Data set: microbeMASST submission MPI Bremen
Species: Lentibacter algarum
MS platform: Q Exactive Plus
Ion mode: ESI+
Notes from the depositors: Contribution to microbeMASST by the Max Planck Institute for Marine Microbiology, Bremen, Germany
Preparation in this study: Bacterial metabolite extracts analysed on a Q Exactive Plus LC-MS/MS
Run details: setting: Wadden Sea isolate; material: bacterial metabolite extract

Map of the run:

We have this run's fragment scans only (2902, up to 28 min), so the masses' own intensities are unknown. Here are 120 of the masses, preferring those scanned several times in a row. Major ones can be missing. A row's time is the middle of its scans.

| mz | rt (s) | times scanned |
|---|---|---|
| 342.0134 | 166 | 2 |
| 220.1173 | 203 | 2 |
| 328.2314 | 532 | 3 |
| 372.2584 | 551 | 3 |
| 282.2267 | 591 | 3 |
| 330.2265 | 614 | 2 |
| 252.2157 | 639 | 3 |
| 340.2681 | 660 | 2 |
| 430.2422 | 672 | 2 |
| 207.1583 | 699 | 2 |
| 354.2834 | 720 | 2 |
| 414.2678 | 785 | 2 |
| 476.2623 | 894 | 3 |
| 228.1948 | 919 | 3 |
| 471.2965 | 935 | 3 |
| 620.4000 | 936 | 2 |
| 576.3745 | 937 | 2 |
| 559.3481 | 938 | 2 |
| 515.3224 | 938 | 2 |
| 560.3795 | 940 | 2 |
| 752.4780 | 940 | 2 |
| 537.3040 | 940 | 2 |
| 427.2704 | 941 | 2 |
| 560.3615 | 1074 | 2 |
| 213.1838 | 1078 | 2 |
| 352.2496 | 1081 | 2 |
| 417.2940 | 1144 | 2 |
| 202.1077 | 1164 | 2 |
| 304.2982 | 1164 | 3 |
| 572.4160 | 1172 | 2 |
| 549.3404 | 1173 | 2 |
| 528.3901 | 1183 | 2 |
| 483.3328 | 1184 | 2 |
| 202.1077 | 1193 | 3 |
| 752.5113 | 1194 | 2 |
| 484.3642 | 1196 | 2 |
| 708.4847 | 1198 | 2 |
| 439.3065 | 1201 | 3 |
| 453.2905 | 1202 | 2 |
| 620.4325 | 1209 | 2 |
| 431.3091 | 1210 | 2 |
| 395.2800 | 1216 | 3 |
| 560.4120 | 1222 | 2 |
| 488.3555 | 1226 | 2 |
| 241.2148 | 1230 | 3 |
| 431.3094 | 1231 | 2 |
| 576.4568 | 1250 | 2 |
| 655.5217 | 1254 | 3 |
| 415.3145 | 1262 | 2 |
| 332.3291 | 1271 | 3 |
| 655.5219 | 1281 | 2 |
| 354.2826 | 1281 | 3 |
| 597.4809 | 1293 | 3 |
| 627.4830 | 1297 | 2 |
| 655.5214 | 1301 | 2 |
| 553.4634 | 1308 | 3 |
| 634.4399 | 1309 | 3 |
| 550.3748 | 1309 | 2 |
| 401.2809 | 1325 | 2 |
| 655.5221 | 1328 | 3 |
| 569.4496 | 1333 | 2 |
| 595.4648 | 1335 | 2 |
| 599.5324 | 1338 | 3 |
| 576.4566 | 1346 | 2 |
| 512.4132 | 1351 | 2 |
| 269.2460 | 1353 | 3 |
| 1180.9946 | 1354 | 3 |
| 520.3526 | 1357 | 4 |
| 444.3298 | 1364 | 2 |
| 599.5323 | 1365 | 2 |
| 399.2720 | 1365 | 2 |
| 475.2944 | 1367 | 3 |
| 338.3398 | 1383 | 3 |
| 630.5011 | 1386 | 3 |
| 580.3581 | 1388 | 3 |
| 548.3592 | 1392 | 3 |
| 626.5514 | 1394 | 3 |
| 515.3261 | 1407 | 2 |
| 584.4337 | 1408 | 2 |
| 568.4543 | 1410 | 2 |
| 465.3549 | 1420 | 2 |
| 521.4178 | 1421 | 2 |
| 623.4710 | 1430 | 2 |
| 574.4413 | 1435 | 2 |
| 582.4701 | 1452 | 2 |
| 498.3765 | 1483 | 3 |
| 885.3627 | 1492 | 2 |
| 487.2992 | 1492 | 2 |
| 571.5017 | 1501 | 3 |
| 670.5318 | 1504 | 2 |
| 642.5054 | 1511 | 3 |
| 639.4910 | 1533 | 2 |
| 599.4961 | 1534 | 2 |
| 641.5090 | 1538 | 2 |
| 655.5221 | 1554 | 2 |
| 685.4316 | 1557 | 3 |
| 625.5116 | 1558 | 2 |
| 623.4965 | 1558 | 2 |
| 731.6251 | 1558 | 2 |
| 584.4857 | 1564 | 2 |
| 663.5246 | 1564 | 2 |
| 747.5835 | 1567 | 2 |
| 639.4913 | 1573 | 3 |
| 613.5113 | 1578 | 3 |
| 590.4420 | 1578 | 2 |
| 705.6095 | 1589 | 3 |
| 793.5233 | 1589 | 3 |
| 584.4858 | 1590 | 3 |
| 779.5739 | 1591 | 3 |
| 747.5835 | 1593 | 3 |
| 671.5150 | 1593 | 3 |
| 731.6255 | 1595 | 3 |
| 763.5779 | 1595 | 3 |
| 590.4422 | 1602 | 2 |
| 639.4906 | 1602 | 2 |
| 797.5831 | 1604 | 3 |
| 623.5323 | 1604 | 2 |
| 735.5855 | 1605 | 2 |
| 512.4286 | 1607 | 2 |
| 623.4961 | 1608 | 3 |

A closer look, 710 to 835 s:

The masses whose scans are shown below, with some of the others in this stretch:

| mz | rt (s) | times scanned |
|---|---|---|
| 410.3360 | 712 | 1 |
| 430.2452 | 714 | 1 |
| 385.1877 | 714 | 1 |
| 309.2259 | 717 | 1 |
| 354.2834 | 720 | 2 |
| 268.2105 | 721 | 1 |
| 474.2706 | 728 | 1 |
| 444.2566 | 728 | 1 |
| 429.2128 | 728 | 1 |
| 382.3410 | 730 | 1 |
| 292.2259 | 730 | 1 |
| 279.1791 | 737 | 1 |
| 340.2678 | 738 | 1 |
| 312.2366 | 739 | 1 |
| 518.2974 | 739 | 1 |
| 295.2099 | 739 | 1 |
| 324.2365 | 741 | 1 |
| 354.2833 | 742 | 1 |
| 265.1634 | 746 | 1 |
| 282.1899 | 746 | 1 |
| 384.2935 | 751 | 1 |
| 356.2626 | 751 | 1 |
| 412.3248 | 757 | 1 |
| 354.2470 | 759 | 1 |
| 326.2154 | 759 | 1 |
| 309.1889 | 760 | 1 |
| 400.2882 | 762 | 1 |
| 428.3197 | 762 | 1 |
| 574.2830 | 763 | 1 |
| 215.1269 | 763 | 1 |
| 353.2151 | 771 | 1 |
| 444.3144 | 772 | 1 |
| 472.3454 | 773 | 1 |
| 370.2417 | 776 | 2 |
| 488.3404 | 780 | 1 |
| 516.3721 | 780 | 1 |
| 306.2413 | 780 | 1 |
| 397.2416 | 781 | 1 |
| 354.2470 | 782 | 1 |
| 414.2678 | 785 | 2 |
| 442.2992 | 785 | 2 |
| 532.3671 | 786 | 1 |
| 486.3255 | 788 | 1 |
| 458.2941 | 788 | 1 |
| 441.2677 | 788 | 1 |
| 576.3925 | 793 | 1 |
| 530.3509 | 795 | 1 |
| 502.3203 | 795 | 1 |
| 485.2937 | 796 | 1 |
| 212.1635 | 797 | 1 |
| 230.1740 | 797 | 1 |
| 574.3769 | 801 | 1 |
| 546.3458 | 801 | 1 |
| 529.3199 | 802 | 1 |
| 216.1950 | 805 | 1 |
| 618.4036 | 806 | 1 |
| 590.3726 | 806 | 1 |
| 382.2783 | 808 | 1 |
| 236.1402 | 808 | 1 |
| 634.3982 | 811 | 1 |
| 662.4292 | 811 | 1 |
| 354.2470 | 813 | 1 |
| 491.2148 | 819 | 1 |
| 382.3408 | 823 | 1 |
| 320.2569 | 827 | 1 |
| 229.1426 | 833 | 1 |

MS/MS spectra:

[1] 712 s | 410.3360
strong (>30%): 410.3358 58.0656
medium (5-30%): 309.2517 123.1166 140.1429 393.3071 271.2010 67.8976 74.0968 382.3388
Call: The ion is C23H44N3O3+. (p = 0.92).
Peak formulas, by exact mass:
  410.3358 C23H44N3O3+ precursor
  271.2010 C14H27N2O3+
  140.1429 C9H18N+
  123.1166 C9H15+
  74.0968 C4H12N+
  58.0656 C3H8N+
Ranked candidates for C23H43N3O3 [M+H]+:
  CC(C)CC(C=CCC(=O)NC1CC(C)(C)NC(C)(C)C1)NC(=O)OC(C)(C)C, p=0.34
  something else, p=0.66

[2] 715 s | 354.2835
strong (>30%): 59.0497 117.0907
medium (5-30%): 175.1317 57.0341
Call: Likely formula C17H36O6 ([M+NH4]+, ion C17H40NO6+). (p = 0.97).
Peak formulas, by exact mass:
  175.1317 C9H19O3+
  117.0907 C6H13O2+
  59.0497 C3H7O+
  57.0341 C3H5O+
Ranked candidates for C17H36O6 [M+NH4]+:
  CCOCC(C)OCC(C)OCC(C)OCC(C)OCC(C)O, p=0.46
  CCOC(C)COC(C)COC(C)COC(C)COC(C)CO, p=0.29
  something else, p=0.25

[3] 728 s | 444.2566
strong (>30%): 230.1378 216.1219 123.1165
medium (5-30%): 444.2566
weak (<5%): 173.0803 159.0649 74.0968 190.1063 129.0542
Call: Ion formula probably C22H38NO8+. (p = 0.69).
Peak formulas, by exact mass:
  444.2566 C22H38NO8+ precursor
  230.1378 C11H20NO4+
  216.1219 C10H18NO4+
  173.0803 C8H13O4+
  159.0649 C7H11O4+
  123.1165 C9H15+
Ranked candidates for C22H37NO8 [M+H]+:
  CCOC(=O)CCC(=O)OCCN1C(C)(C)CC(OC(=O)CCC(=O)OC)CC1(C)C (in silico), p=0.12
  something else, p=0.88

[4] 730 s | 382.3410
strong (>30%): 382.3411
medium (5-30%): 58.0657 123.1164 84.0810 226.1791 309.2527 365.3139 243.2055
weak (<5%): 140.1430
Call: Likely formula C22H43N3O2 ([M+H]+, ion C22H44N3O2+). (p = 0.99).
Peak formulas, by exact mass:
  382.3411 C22H44N3O2+ precursor
  309.2527 C18H33N2O2+
  243.2055 C13H27N2O2+
  226.1791 C13H24NO2+
  140.1430 C9H18N+
  123.1164 C9H15+
  84.0810 C5H10N+
  58.0657 C3H8N+

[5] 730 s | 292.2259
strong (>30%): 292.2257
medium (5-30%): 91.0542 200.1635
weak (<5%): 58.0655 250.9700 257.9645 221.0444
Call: Likely formula C18H30NO2 ([M]+, ion C18H30NO2+). (p = 0.92). Likely class: Benzene and substituted derivatives.
Peak formulas, by exact mass:
  292.2257 C18H30NO2+ precursor
  200.1635 C11H22NO2+
  91.0542 C7H7+
  58.0655 C3H8N+
Ranked candidates for C18H30NO2 [M]+:
  C[N+](C)(CCCCCCCCC(=O)O)Cc1ccccc1 (in silico), p=0.13
  something else, p=0.87

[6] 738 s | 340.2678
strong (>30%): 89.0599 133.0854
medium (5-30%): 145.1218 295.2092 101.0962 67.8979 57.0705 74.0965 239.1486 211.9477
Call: Likely formula C16H34O6 ([M+NH4]+, ion C16H38NO6+). (p = 0.96).
Peak formulas, by exact mass:
  239.1486 C10H23O6+
  145.1218 C8H17O2+
  133.0854 C6H13O3+
  101.0962 C6H13O+
  89.0599 C4H9O2+
  57.0705 C4H9+
Ranked candidates for C16H34O6 [M+NH4]+:
  CCCCOCCOCCOCCOCCOCCOCC, p=0.08
  2-[2-[2-[2-(2-hexoxyethoxy)ethoxy]ethoxy]ethoxy]ethanol, CCCCCCOCCOCCOCCOCCOCCO, p=0.08
  something else, p=0.84

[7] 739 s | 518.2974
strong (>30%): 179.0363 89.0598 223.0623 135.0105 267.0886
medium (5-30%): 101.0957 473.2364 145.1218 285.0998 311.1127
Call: Low-mass fragments fit 101.0957 C6H13O+, 89.0598 C4H9O2+.

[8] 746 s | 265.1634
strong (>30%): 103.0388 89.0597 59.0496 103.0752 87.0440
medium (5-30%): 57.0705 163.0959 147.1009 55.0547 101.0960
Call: Likely formula C12H24O6 ([M+H]+, ion C12H25O6+). (p = 0.99).
Peak formulas, by exact mass:
  163.0959 C7H15O4+
  147.1009 C7H15O3+
  103.0752 C5H11O2+
  103.0388 C4H7O3+
  101.0960 C6H13O+
  89.0597 C4H9O2+
  87.0440 C4H7O2+
  59.0496 C3H7O+
  57.0705 C4H9+
  55.0547 C4H7+

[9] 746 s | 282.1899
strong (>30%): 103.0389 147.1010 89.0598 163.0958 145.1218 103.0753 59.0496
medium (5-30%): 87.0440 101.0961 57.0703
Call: Elutes with scan 8, and the two masses fit one molecule, C12H24O6, as [M+H]+ there and [M+NH4]+ here. So this ion is probably C12H28NO6+.
Peak formulas, by exact mass:
  163.0958 C7H15O4+
  147.1010 C7H15O3+
  145.1218 C8H17O2+
  103.0753 C5H11O2+
  103.0389 C4H7O3+
  101.0961 C6H13O+
  89.0598 C4H9O2+
  87.0440 C4H7O2+
  59.0496 C3H7O+
  57.0703 C4H9+
Ranked candidates for C12H24O6 [M+NH4]+:
  2-[2-[2-(2-butoxyethoxy)ethoxy]ethoxy]acetic acid, CCCCOCCOCCOCCOCC(=O)O, p=0.51
  something else, p=0.49

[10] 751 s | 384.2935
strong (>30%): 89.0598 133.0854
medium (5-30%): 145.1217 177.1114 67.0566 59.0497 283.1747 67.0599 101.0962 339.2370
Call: Likely formula C18H38O7 ([M+NH4]+, ion C18H42NO7+). (p = 0.95).
Peak formulas, by exact mass:
  339.2370 C16H35O7+
  283.1747 C12H27O7+
  177.1114 C8H17O4+
  145.1217 C8H17O2+
  133.0854 C6H13O3+
  101.0962 C6H13O+
  89.0598 C4H9O2+
  59.0497 C3H7O+
Ranked candidates for C18H38O7 [M+NH4]+:
  CCCCOCCOCCOCCOCCOCCOCCOCC, p=0.48
  CCCCCCOCCOCCOCCOCCOCCOCCO, p=0.07
  something else, p=0.45

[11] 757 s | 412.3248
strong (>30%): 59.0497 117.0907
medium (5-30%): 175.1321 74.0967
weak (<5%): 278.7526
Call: Likely formula C20H42O7 ([M+NH4]+, ion C20H46NO7+). (p = 0.98).
Peak formulas, by exact mass:
  175.1321 C9H19O3+
  117.0907 C6H13O2+
  59.0497 C3H7O+
Ranked candidates for C20H42O7 [M+NH4]+:
  CCOC(C)COC(C)COC(C)COC(C)COC(C)COC(C)CO, p=0.24
  CCOCC(C)OCC(C)OCC(C)OCC(C)OCC(C)OCC(C)O, p=0.20
  something else, p=0.56

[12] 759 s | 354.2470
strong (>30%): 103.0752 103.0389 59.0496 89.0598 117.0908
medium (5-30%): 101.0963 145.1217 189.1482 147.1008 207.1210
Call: Likely formula C16H32O7 ([M+NH4]+, ion C16H36NO7+). (p = 0.98).
Peak formulas, by exact mass:
  189.1482 C10H21O3+
  147.1008 C7H15O3+
  145.1217 C8H17O2+
  117.0908 C6H13O2+
  103.0752 C5H11O2+
  103.0389 C4H7O3+
  101.0963 C6H13O+
  89.0598 C4H9O2+
  59.0496 C3H7O+

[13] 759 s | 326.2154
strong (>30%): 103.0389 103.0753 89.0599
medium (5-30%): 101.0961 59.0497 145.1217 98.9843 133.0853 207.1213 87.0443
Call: Likely formula C14H28O7 ([M+NH4]+, ion C14H32NO7+). (p = 0.97).
Peak formulas, by exact mass:
  145.1217 C8H17O2+
  133.0853 C6H13O3+
  103.0753 C5H11O2+
  103.0389 C4H7O3+
  101.0961 C6H13O+
  89.0599 C4H9O2+
  87.0443 C4H7O2+
  59.0497 C3H7O+
Ranked candidates for C14H28O7 [M+NH4]+:
  2-[2-[2-[2-(2-butoxyethoxy)ethoxy]ethoxy]ethoxy]acetic acid, CCCCOCCOCCOCCOCCOCC(=O)O, p=0.46
  something else, p=0.54

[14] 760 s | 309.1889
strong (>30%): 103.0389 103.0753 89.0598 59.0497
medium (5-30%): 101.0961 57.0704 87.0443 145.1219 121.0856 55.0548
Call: Appears at about the same time as scan 13, and the two masses fit one molecule, C14H28O7, as [M+NH4]+ there and [M+H]+ here. The ion is then C14H29O7+.
Peak formulas, by exact mass:
  145.1219 C8H17O2+
  121.0856 C5H13O3+
  103.0753 C5H11O2+
  103.0389 C4H7O3+
  101.0961 C6H13O+
  89.0598 C4H9O2+
  87.0443 C4H7O2+
  59.0497 C3H7O+
  57.0704 C4H9+
  55.0548 C4H7+
Ranked candidates for C14H28O7 [M+H]+:
  2-[2-[2-[2-(2-butoxyethoxy)ethoxy]ethoxy]ethoxy]acetic acid, CCCCOCCOCCOCCOCCOCC(=O)O, p=0.41
  something else, p=0.59

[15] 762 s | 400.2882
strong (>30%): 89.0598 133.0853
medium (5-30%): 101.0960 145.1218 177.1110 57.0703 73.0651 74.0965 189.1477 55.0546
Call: Likely CCCCOCCOCCOCCOCCOCCOCCOCCO (C18H38O8, [M+NH4]+). (p = 0.72).
Peak formulas, by exact mass:
  189.1477 C10H21O3+
  177.1110 C8H17O4+
  145.1218 C8H17O2+
  133.0853 C6H13O3+
  101.0960 C6H13O+
  89.0598 C4H9O2+
  73.0651 C4H9O+
  57.0703 C4H9+
  55.0546 C4H7+
Ranked candidates for C18H38O8 [M+NH4]+:
  CCCCOCCOCCOCCOCCOCCOCCOCCO, p=0.72
  something else, p=0.28

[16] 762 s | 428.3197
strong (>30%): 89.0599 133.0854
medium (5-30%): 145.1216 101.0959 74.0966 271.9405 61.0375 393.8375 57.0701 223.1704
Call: Likely formula C20H42O8 ([M+NH4]+, ion C20H46NO8+). (p = 0.95).
Peak formulas, by exact mass:
  145.1216 C8H17O2+
  133.0854 C6H13O3+
  101.0959 C6H13O+
  89.0599 C4H9O2+
  57.0701 C4H9+
Ranked candidates for C20H42O8 [M+NH4]+:
  CCCCOCCOCCOCCOCCOCCOCCOCCOCC, p=0.19
  CCCCCCOCCOCCOCCOCCOCCOCCOCCO, p=0.05
  something else, p=0.76

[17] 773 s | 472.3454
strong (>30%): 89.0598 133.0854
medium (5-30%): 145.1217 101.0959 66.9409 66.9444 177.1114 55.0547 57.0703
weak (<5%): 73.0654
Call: Likely formula C22H46O9 ([M+NH4]+, ion C22H50NO9+). (p = 0.97). Likely class: Organooxygen compounds.
Peak formulas, by exact mass:
  177.1114 C8H17O4+
  145.1217 C8H17O2+
  133.0854 C6H13O3+
  101.0959 C6H13O+
  89.0598 C4H9O2+
  73.0654 C4H9O+
  57.0703 C4H9+
  55.0547 C4H7+

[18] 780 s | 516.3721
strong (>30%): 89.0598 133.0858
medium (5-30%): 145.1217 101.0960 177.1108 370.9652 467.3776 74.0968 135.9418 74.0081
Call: Likely formula C24H50O10 ([M+NH4]+, ion C24H54NO10+). (p = 0.94).
Peak formulas, by exact mass:
  145.1217 C8H17O2+
  133.0858 C6H13O3+
  101.0960 C6H13O+
  89.0598 C4H9O2+
Ranked candidates for C24H50O10 [M+NH4]+:
  CCCCOCCOCCOCCOCCOCCOCCOCCOCCOCCOCC, p=0.18
  CCCCCCOCCOCCOCCOCCOCCOCCOCCOCCOCCO, p=0.07
  something else, p=0.75

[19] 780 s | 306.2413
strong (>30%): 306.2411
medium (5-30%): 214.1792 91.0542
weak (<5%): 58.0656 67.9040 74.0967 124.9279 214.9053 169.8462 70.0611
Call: Likely formula C19H32NO2 ([M]+, ion C19H32NO2+). (p = 0.96).
Peak formulas, by exact mass:
  306.2411 C19H32NO2+ precursor
  214.1792 C12H24NO2+
  91.0542 C7H7+
  74.0967 C4H12N+
  58.0656 C3H8N+
Ranked candidates for C19H32NO2 [M]+:
  C[N+](C)(CCCCCCCCCC(=O)O)Cc1ccccc1 (in silico), p=0.21
  something else, p=0.79

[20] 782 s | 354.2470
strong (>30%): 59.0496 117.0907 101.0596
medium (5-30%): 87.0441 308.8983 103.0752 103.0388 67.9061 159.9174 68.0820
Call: Likely formula C16H32O7 ([M+NH4]+, ion C16H36NO7+). (p = 0.95).
Peak formulas, by exact mass:
  117.0907 C6H13O2+
  103.0752 C5H11O2+
  103.0388 C4H7O3+
  101.0596 C5H9O2+
  87.0441 C4H7O2+
  59.0496 C3H7O+

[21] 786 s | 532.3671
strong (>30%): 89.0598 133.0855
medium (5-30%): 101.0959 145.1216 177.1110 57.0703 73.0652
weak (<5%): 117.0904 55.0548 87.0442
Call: Likely formula C24H50O11 ([M+NH4]+, ion C24H54NO11+). (p = 0.92).
Peak formulas, by exact mass:
  177.1110 C8H17O4+
  145.1216 C8H17O2+
  133.0855 C6H13O3+
  117.0904 C6H13O2+
  101.0959 C6H13O+
  89.0598 C4H9O2+
  73.0652 C4H9O+
  57.0703 C4H9+
Ranked candidates for C24H50O11 [M+NH4]+:
  CC(CO)OCC(C)OCC(C)OCC(C)OCCOCCOCCOCCOCCOCCO (in silico), p=0.08
  CCCCOCCOCCOCCOCCOCCOCCOCCOCCOCCOCCO, p=0.08
  CCC(C)OCCOCCOCCOCCOCCOCCOCCOCCOCCOCCO, p=0.04
  something else, p=0.80

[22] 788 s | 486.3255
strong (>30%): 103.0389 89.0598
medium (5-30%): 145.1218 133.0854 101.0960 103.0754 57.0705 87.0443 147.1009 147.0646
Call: Likely formula C22H44O10 ([M+NH4]+, ion C22H48NO10+). (p = 0.99). Likely class: Carboxylic acids and derivatives.
Peak formulas, by exact mass:
  147.1009 C7H15O3+
  147.0646 C6H11O4+
  145.1218 C8H17O2+
  133.0854 C6H13O3+
  103.0754 C5H11O2+
  103.0389 C4H7O3+
  101.0960 C6H13O+
  89.0598 C4H9O2+
  87.0443 C4H7O2+
  57.0705 C4H9+

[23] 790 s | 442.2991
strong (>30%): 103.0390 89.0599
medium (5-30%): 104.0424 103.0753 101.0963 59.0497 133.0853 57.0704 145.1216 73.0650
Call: Likely formula C20H40O9 ([M+NH4]+, ion C20H44NO9+). (p = 0.98).
Peak formulas, by exact mass:
  145.1216 C8H17O2+
  133.0853 C6H13O3+
  103.0753 C5H11O2+
  103.0390 C4H7O3+
  101.0963 C6H13O+
  89.0599 C4H9O2+
  73.0650 C4H9O+
  59.0497 C3H7O+
  57.0704 C4H9+

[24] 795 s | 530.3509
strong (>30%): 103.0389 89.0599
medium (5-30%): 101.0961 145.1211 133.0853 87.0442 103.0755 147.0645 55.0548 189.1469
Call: Likely formula C24H48O11 ([M+NH4]+, ion C24H52NO11+). (p = 0.99).
Peak formulas, by exact mass:
  147.0645 C6H11O4+
  145.1211 C8H17O2+
  133.0853 C6H13O3+
  103.0755 C5H11O2+
  103.0389 C4H7O3+
  101.0961 C6H13O+
  89.0599 C4H9O2+
  87.0442 C4H7O2+
  55.0548 C4H7+
Ranked candidates for C24H48O11 [M+NH4]+:
  CCCCOCCOCCOCCOCCOCCOCCOCCOCCOCC(=O)OCC (in silico), p=0.09
  CCOCCOCCOCCOCCOCCOCCOCCOCCOCC(=O)OC(C)(C)C, p=0.05
  something else, p=0.86

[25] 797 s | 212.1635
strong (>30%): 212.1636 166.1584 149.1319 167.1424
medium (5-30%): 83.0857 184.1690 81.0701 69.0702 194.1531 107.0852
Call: The ion is C12H22NO2+. (p = 1.00).
Peak formulas, by exact mass:
  212.1636 C12H22NO2+ precursor
  194.1531 C12H20NO+
  184.1690 C11H22NO+
  167.1424 C11H19O+
  166.1584 C11H20N+
  149.1319 C11H17+
  107.0852 C8H11+
  83.0857 C6H11+
  81.0701 C6H9+
  69.0702 C5H9+

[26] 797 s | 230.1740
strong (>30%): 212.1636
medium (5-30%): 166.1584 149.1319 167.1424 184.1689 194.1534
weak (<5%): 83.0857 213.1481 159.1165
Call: Likely formula C12H23NO3 ([M+H]+, ion C12H24NO3+). (p = 0.98). Likely class: Fatty Acyls.
Peak formulas, by exact mass:
  212.1636 C12H22NO2+
  194.1534 C12H20NO+
  184.1689 C11H22NO+
  167.1424 C11H19O+
  166.1584 C11H20N+
  149.1319 C11H17+
  83.0857 C6H11+
Ranked candidates for C12H23NO3 [M+H]+:
  12-amino-12-oxododecanoic acid, NC(=O)CCCCCCCCCCC(=O)O (in silico), p=0.21
  something else, p=0.79

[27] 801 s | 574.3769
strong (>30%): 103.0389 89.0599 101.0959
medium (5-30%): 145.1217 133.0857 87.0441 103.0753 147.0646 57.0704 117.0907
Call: Likely formula C26H52O12 ([M+NH4]+, ion C26H56NO12+). (p = 1.00).
Peak formulas, by exact mass:
  147.0646 C6H11O4+
  145.1217 C8H17O2+
  133.0857 C6H13O3+
  117.0907 C6H13O2+
  103.0753 C5H11O2+
  103.0389 C4H7O3+
  101.0959 C6H13O+
  89.0599 C4H9O2+
  87.0441 C4H7O2+
  57.0704 C4H9+
Ranked candidates for C26H52O12 [M+NH4]+:
  CCOCCOCCOCCOCCOCCOCCOCCOCCOCCOCC(=O)OC(C)(C)C, p=0.10
  CCCCOCCOCCOCCOCCOCCOCCOCCOCCOCCOCC(=O)OCC (in silico), p=0.08
  CCCCCCOCCOCCOCCOCCOCCOCCOCCOCCOCCOCC(=O)O, p=0.05
  something else, p=0.77

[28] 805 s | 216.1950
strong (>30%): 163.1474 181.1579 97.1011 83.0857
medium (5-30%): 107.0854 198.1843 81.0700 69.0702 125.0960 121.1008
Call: The ion is C12H26NO2+. (p = 1.00). Likely class: Fatty Acyls.
Peak formulas, by exact mass:
  198.1843 C12H24NO+
  181.1579 C12H21O+
  163.1474 C12H19+
  121.1008 C9H13+
  107.0854 C8H11+
  97.1011 C7H13+
  83.0857 C6H11+
  81.0700 C6H9+
  69.0702 C5H9+

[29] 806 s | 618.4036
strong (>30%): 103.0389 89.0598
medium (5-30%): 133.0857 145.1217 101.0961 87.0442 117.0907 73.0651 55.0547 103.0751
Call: Likely formula C28H56O13 ([M+NH4]+, ion C28H60NO13+). (p = 0.99).
Peak formulas, by exact mass:
  145.1217 C8H17O2+
  133.0857 C6H13O3+
  117.0907 C6H13O2+
  103.0751 C5H11O2+
  103.0389 C4H7O3+
  101.0961 C6H13O+
  89.0598 C4H9O2+
  87.0442 C4H7O2+
  73.0651 C4H9O+
  55.0547 C4H7+
Ranked candidates for C28H56O13 [M+NH4]+:
  CCOCCOCCOCCOCCOCCOCCOCCOCCOCCOCCOCC(=O)OC(C)(C)C, p=0.05
  CCCCOCCOCCOCCOCCOCCOCCOCCOCCOCCOCCOCCOC(C)=O, p=0.04
  CCCCCCOCCOCCOCCOCCOCCOCCOCCOCCOCCOCCOCC(=O)O, p=0.03
  something else, p=0.88

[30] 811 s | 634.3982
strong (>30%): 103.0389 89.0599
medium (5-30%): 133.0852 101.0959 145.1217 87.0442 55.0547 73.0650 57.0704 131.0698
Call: Tentatively CCCCOCCOCCOCCOCCOCCOCCOCCOCCOCCOCCOCCOCC(=O)O (C28H56O14, [M+NH4]+). (p = 0.66).
Peak formulas, by exact mass:
  145.1217 C8H17O2+
  133.0852 C6H13O3+
  131.0698 C6H11O3+
  103.0389 C4H7O3+
  101.0959 C6H13O+
  89.0599 C4H9O2+
  87.0442 C4H7O2+
  73.0650 C4H9O+
  57.0704 C4H9+
  55.0547 C4H7+
Ranked candidates for C28H56O14 [M+NH4]+:
  CCCCOCCOCCOCCOCCOCCOCCOCCOCCOCCOCCOCCOCC(=O)O, p=0.66
  something else, p=0.34

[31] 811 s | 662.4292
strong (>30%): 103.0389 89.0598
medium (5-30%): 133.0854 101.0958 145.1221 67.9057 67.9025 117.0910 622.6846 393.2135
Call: Likely formula C30H60O14 ([M+NH4]+, ion C30H64NO14+). (p = 0.95). Likely class: Carboxylic acids and derivatives.
Peak formulas, by exact mass:
  145.1221 C8H17O2+
  133.0854 C6H13O3+
  117.0910 C6H13O2+
  103.0389 C4H7O3+
  101.0958 C6H13O+
  89.0598 C4H9O2+
Ranked candidates for C30H60O14 [M+NH4]+:
  CCOCCOCCOCCOCCOCCOCCOCCOCCOCCOCCOCCOCC(=O)OC(C)(C)C, p=0.09
  CCCCOCCOCCOCCOCCOCCOCCOCCOCCOCCOCCOCCOCCOC(C)=O, p=0.08
  something else, p=0.83

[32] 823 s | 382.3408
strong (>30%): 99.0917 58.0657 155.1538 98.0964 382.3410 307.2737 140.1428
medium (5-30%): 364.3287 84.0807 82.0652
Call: Likely formula C22H43N3O2 ([M+H]+, ion C22H44N3O2+). (p = 0.82).
Peak formulas, by exact mass:
  382.3410 C22H44N3O2+ precursor
  307.2737 C19H35N2O+
  155.1538 C9H19N2+
  140.1428 C9H18N+
  99.0917 C5H11N2+
  98.0964 C6H12N+
  84.0807 C5H10N+
  82.0652 C5H8N+
  58.0657 C3H8N+
Ranked candidates for C22H43N3O2 [M+H]+:
  CC(C)(C)OC1CC(OC2CCN(CN3CCN(C(C)(C)C)CC3)CC2)C1, p=0.33
  CC1(C)CC(NCCCC(=O)OC2CC(C)(C)NC(C)(C)C2)CC(C)(C)N1, p=0.07
  CCC(NC1CC(C)(C)NC(C)(C)C1)C(=O)OC1CC(C)(C)NC(C)(C)C1, p=0.05
  something else, p=0.55

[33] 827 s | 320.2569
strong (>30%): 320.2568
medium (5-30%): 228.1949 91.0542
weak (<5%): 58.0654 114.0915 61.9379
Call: Likely formula C20H34NO2 ([M]+, ion C20H34NO2+). (p = 0.94). Likely class: Benzene and substituted derivatives.
Peak formulas, by exact mass:
  320.2568 C20H34NO2+ precursor
  228.1949 C13H26NO2+
  114.0915 C6H12NO+
  91.0542 C7H7+
  58.0654 C3H8N+
Ranked candidates for C20H34NO2 [M]+:
  C[N+](C)(CCCCCCCCCCC(=O)O)Cc1ccccc1 (in silico), p=0.17
  something else, p=0.83

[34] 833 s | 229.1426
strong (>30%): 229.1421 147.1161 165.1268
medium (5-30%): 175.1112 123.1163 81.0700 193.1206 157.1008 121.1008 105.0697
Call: [M+H]+ of C12H20O4. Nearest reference: FA 12:2;O2; the fit is partial. Only the carbons, unsaturation and extra oxygens of the chain are known.
Peak formulas, by exact mass:
  229.1421 C12H21O4+ precursor
  175.1112 C12H15O+
  165.1268 C11H17O+
  157.1008 C12H13+
  147.1161 C11H15+
  123.1163 C9H15+
  121.1008 C9H13+
  105.0697 C8H9+
  81.0700 C6H9+

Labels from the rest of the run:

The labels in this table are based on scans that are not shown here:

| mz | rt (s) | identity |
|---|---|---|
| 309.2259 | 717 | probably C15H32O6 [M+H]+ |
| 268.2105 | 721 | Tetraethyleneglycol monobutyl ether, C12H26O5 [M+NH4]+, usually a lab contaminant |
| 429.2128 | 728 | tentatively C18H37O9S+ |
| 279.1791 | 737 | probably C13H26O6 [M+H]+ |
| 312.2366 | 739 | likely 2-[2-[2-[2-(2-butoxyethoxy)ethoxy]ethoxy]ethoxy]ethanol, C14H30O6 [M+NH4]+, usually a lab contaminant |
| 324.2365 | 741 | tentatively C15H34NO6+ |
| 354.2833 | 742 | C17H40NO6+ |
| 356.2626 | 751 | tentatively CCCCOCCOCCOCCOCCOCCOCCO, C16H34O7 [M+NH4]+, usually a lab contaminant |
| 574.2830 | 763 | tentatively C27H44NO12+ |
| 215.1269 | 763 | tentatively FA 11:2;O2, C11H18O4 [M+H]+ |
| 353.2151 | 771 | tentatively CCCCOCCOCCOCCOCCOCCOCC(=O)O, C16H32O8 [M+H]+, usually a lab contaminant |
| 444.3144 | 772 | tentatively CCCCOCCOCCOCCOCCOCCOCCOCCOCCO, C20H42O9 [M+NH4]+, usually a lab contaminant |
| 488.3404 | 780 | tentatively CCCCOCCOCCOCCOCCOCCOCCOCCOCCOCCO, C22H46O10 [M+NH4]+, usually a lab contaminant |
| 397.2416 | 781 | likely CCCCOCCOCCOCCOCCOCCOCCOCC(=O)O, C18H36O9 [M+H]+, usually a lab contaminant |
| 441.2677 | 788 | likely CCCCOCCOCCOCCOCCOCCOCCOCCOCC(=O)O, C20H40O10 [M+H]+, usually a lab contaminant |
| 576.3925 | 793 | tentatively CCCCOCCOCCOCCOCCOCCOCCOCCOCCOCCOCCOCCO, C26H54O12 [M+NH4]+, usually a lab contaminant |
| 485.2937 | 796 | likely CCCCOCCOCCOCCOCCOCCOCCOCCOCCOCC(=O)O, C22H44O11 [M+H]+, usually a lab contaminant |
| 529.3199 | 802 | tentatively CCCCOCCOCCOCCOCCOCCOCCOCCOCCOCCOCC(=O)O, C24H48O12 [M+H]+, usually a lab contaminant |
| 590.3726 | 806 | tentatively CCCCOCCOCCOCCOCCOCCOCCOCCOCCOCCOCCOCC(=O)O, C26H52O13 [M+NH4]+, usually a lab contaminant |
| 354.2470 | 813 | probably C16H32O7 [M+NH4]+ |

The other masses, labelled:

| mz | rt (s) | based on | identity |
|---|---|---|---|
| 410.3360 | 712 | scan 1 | C23H44N3O3+ |
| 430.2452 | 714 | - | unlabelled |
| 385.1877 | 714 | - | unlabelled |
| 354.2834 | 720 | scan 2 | probably C17H36O6 [M+NH4]+ |
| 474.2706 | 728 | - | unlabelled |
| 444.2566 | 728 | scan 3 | tentatively C22H38NO8+ |
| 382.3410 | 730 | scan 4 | probably C22H43N3O2 [M+H]+ |
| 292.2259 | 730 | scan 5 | probably C18H30NO2 [M]+ |
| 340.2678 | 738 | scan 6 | probably C16H34O6 [M+NH4]+, in a PEG-type series, so probably a contaminant |
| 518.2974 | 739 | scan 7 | unlabelled |
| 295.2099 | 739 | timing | probably [M+H]+ of the molecule that gives 312.2366 (C14H30O6), usually a lab contaminant |
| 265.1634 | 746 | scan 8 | probably C12H24O6 [M+H]+, in a PEG-type series, so probably a contaminant |
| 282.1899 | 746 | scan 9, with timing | probably [M+NH4]+ of the molecule that gives 265.1634 (C12H24O6), in a PEG-type series, so probably a contaminant |
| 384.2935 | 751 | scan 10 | probably C18H38O7 [M+NH4]+, in a PEG-type series, so probably a contaminant |
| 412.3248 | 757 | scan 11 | probably C20H42O7 [M+NH4]+ |
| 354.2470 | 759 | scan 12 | probably C16H32O7 [M+NH4]+ |
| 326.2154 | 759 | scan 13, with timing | probably [M+NH4]+ of the molecule that gives 309.1889 (C14H28O7), in a PEG-type series, so probably a contaminant |
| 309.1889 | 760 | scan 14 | probably C14H28O7 [M+H]+, in a PEG-type series, so probably a contaminant |
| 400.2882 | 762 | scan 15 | likely CCCCOCCOCCOCCOCCOCCOCCOCCO, C18H38O8 [M+NH4]+, usually a lab contaminant |
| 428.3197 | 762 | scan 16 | probably C20H42O8 [M+NH4]+, in a PEG-type series, so probably a contaminant |
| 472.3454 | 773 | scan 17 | probably C22H46O9 [M+NH4]+, in a PEG-type series, so probably a contaminant |
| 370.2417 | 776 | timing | probably [M+NH4]+ of the molecule that gives 353.2151 (tentatively CCCCOCCOCCOCCOCCOCCOCC(=O)O), usually a lab contaminant |
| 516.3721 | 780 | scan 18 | probably C24H50O10 [M+NH4]+, in a PEG-type series, so probably a contaminant |
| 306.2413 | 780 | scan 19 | probably C19H32NO2 [M]+ |
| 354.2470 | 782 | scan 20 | probably C16H32O7 [M+NH4]+ |
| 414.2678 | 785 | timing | probably [M+NH4]+ of the molecule that gives 397.2416 (likely CCCCOCCOCCOCCOCCOCCOCCOCC(=O)O), usually a lab contaminant |
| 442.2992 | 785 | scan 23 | probably C20H40O9 [M+NH4]+, in a PEG-type series, so probably a contaminant |
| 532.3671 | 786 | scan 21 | probably C24H50O11 [M+NH4]+, in a PEG-type series, so probably a contaminant |
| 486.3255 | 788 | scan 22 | probably C22H44O10 [M+NH4]+, in a PEG-type series, so probably a contaminant |
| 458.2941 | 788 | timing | probably [M+NH4]+ of the molecule that gives 441.2677 (likely CCCCOCCOCCOCCOCCOCCOCCOCCOCC(=O)O), usually a lab contaminant |
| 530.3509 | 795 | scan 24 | probably C24H48O11 [M+NH4]+, in a PEG-type series, so probably a contaminant |
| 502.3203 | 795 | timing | probably [M+NH4]+ of the molecule that gives 485.2937 (likely CCCCOCCOCCOCCOCCOCCOCCOCCOCCOCC(=O)O), usually a lab contaminant |
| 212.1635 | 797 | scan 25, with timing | probably [M+H-H2O]+ of the molecule that gives 230.1740 (C12H23NO3) |
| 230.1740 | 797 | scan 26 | probably C12H23NO3 [M+H]+ |
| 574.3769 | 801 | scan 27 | probably C26H52O12 [M+NH4]+, in a PEG-type series, so probably a contaminant |
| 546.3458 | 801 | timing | probably [M+NH4]+ of the molecule that gives 529.3199 (tentatively CCCCOCCOCCOCCOCCOCCOCCOCCOCCOCCOCC(=O)O), usually a lab contaminant |
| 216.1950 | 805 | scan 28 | C12H26NO2+ |
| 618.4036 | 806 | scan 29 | probably C28H56O13 [M+NH4]+, in a PEG-type series, so probably a contaminant |
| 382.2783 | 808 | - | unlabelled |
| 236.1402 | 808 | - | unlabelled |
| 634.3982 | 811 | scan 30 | tentatively CCCCOCCOCCOCCOCCOCCOCCOCCOCCOCCOCCOCCOCC(=O)O, C28H56O14 [M+NH4]+, usually a lab contaminant |
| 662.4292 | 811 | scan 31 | probably C30H60O14 [M+NH4]+, in a PEG-type series, so probably a contaminant |
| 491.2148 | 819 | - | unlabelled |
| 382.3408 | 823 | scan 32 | probably C22H43N3O2 [M+H]+ |
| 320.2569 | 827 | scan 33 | probably C20H34NO2 [M]+ |
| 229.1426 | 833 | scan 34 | tentatively FA 12:2;O2 or an isomer, C12H20O4 [M+H]+ |

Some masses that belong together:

- At 739 s, 2 masses probably come from one molecule, likely 2-[2-[2-[2-(2-butoxyethoxy)ethoxy]ethoxy]ethoxy]ethanol (C14H30O6), usually a lab contaminant: 312.2366 [M+NH4]+ and 295.2099 [M+H]+.
- At 746 s, 2 masses probably come from one molecule, C12H24O6, in a PEG-type series, so probably a contaminant: 265.1634 [M+H]+ and 282.1899 [M+NH4]+.
- At 760 s, 2 masses probably come from one molecule, C14H28O7, in a PEG-type series, so probably a contaminant: 309.1889 [M+H]+ and 326.2154 [M+NH4]+.
- At 771 s, 2 masses probably come from one molecule, tentatively CCCCOCCOCCOCCOCCOCCOCC(=O)O (C16H32O8), usually a lab contaminant: 353.2151 [M+H]+ and 370.2417 [M+NH4]+.
- At 781 s, 2 masses probably come from one molecule, likely CCCCOCCOCCOCCOCCOCCOCCOCC(=O)O (C18H36O9), usually a lab contaminant: 397.2416 [M+H]+ and 414.2678 [M+NH4]+.
- At 788 s, 2 masses probably come from one molecule, likely CCCCOCCOCCOCCOCCOCCOCCOCCOCC(=O)O (C20H40O10), usually a lab contaminant: 441.2677 [M+H]+ and 458.2941 [M+NH4]+.
- At 796 s, 2 masses probably come from one molecule, likely CCCCOCCOCCOCCOCCOCCOCCOCCOCCOCC(=O)O (C22H44O11), usually a lab contaminant: 485.2937 [M+H]+ and 502.3203 [M+NH4]+.
- At 797 s, 2 masses probably come from one molecule, C12H23NO3: 230.1740 [M+H]+ and 212.1635 [M+H-H2O]+.
- At 802 s, 2 masses probably come from one molecule, tentatively CCCCOCCOCCOCCOCCOCCOCCOCCOCCOCCOCC(=O)O (C24H48O12), usually a lab contaminant: 529.3199 [M+H]+ and 546.3458 [M+NH4]+.